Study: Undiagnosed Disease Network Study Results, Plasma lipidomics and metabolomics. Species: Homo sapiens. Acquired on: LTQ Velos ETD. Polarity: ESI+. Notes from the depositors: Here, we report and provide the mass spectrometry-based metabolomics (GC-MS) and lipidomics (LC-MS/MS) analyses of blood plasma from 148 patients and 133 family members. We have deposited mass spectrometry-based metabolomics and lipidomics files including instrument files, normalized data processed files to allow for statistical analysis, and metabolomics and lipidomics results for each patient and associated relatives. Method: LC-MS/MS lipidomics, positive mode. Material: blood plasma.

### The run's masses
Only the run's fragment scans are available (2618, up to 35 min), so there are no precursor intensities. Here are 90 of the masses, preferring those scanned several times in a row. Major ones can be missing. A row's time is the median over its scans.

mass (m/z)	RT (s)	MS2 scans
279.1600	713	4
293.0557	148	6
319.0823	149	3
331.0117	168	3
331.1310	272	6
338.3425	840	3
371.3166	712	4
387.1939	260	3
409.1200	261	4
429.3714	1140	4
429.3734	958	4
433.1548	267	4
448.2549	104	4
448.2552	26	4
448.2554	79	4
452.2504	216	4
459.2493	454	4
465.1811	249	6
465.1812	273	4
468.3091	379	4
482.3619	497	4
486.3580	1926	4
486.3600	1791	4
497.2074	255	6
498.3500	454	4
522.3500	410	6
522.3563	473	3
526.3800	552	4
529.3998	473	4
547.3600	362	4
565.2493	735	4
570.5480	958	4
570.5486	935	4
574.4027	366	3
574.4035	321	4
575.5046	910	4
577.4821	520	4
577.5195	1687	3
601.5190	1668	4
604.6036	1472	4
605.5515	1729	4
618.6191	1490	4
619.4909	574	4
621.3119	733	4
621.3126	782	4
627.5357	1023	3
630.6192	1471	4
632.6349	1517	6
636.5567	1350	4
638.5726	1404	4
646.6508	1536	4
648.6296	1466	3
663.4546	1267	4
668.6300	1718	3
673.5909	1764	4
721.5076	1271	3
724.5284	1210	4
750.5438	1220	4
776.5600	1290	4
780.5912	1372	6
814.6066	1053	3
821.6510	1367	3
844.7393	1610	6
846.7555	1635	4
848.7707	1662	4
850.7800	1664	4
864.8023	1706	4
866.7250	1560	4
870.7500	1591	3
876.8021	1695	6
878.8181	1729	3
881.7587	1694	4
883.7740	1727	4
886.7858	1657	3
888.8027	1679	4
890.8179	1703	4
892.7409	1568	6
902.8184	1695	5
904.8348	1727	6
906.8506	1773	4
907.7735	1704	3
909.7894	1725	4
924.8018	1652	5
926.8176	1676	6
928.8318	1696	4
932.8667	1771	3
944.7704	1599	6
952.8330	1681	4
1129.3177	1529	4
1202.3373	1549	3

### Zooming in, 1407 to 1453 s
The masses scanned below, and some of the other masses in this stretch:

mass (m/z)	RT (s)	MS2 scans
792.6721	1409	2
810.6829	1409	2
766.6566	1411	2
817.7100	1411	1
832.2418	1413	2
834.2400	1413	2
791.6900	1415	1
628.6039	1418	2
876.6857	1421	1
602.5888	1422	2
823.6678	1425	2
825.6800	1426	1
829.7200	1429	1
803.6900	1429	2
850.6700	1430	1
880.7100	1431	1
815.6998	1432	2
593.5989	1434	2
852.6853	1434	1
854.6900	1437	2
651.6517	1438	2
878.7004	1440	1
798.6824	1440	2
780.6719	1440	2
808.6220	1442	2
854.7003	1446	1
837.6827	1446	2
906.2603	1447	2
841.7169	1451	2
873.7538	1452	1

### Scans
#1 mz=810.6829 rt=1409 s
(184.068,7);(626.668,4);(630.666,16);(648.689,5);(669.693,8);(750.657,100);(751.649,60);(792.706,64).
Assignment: Tentative composition C48H92NO8+. A better scan would help confirm this.

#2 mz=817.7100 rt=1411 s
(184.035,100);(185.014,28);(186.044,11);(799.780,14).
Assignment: Tentative composition C47H96N2O6P+. The selected precursor is its M+2 isotope peak.

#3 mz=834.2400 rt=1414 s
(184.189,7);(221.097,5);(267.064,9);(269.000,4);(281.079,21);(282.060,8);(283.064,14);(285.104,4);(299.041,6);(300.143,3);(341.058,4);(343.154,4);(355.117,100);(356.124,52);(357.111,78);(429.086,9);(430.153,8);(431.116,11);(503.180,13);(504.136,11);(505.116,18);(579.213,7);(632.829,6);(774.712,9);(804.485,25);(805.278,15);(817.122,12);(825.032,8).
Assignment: Reads as siloxane background ion. A better scan would help confirm this.

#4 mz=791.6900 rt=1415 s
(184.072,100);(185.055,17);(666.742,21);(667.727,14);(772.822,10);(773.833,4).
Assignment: Tentative composition C45H94N2O6P+. The selected precursor is its M+2 isotope peak.

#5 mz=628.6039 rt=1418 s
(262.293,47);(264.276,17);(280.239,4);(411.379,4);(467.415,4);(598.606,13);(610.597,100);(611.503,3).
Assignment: Reads as inorganic or metal-containing ion. A better scan would help confirm this.

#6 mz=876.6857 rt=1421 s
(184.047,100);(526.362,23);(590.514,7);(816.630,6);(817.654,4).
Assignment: Tentative composition C52H95NO7P+. A better scan would help confirm this. Much of the strong signal is not assigned to this ion.

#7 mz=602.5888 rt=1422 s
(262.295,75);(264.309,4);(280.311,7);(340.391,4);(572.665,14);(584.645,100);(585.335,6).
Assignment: Composition C40H76NO2+; not identified further. A better scan would help confirm this. Much of the strong signal is not assigned to this ion.

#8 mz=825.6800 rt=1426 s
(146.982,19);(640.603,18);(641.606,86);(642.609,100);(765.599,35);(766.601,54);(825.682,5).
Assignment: A weak lead: SM 41:0;O2, C46H95N2O6P, [M+Na]+.
Peak assignments:
m/z 146.982 C2H5NaO4P+
m/z 825.682 C46H95N2NaO6P+ (precursor)

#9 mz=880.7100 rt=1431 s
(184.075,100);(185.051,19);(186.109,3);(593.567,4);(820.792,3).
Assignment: A weak lead: PC O-44:5, C52H96NO7P, [M+H]+. The selected precursor is its M+2 isotope peak.

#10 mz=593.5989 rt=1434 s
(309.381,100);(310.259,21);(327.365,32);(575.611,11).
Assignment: Tentative composition C38H77N2O2+. A better scan would help confirm this. Much of the strong signal is not assigned to this ion.

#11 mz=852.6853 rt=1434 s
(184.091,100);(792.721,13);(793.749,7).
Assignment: Tentative composition C50H95NO7P+. A better scan would help confirm this. Much of the strong signal is not assigned to this ion.

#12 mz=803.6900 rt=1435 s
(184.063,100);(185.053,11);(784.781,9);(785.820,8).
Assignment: Tentative composition C46H94N2O6P+. The selected precursor is its M+2 isotope peak.

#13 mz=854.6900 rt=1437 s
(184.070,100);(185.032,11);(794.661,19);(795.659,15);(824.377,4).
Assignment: Tentative composition C50H95NO7P+. The selected precursor is its M+2 isotope peak.

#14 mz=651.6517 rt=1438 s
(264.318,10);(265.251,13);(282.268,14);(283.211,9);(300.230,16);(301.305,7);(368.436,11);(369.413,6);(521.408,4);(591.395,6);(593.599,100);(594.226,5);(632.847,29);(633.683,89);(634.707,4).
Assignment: Reads as inorganic or metal-containing ion. A better scan would help confirm this.

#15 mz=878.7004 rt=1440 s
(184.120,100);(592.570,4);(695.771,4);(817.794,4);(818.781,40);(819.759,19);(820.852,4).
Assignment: Tentative composition C52H97NO7P+. Much of the strong signal is not assigned to this ion.

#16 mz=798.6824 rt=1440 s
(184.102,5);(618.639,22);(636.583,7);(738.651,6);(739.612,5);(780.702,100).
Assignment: Composition C47H92NO8+; not identified further. A better scan would help confirm this. Much of the strong signal is not assigned to this ion.

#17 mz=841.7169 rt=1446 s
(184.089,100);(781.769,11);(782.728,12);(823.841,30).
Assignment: A weak lead: SM 44:2;O2, C49H97N2O6P, [M+H]+.

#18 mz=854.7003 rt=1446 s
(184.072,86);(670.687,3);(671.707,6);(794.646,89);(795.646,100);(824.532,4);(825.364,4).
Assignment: Tentative composition C50H97NO7P+.

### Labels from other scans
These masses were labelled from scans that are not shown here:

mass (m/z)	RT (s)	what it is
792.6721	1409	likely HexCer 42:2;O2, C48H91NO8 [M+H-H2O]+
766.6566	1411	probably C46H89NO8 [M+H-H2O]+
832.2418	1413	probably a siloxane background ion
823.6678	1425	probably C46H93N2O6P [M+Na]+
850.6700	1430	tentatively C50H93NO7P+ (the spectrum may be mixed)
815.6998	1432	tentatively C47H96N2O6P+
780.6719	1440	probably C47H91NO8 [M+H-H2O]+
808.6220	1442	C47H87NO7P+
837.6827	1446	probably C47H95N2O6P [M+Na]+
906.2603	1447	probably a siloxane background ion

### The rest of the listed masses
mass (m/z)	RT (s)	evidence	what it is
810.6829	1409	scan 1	tentatively C48H92NO8+
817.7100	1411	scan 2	perhaps an isotope peak of C47H96N2O6P+
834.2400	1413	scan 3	probably a siloxane background ion
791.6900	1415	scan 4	perhaps an isotope peak of C45H94N2O6P+
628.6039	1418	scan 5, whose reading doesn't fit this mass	no label
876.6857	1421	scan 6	tentatively C52H95NO7P+ (the spectrum may be mixed)
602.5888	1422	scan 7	probably C40H76NO2+ (the spectrum may be mixed)
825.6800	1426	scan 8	tentatively SM 41:0;O2, C46H95N2O6P [M+Na]+
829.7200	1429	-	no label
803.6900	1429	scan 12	perhaps an isotope peak of C46H94N2O6P+
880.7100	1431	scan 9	perhaps an isotope peak of C52H97NO7P+
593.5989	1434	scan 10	tentatively C38H77N2O2+ (the spectrum may be mixed)
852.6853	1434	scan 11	tentatively C50H95NO7P+ (the spectrum may be mixed)
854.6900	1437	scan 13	perhaps an isotope peak of C50H95NO7P+
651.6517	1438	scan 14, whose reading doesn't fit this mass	no label
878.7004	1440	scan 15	tentatively C52H97NO7P+ (the spectrum may be mixed)
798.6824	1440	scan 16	probably C47H92NO8+ (the spectrum may be mixed)
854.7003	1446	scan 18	tentatively C50H97NO7P+
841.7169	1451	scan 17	tentatively SM 44:2;O2, C49H97N2O6P [M+H]+
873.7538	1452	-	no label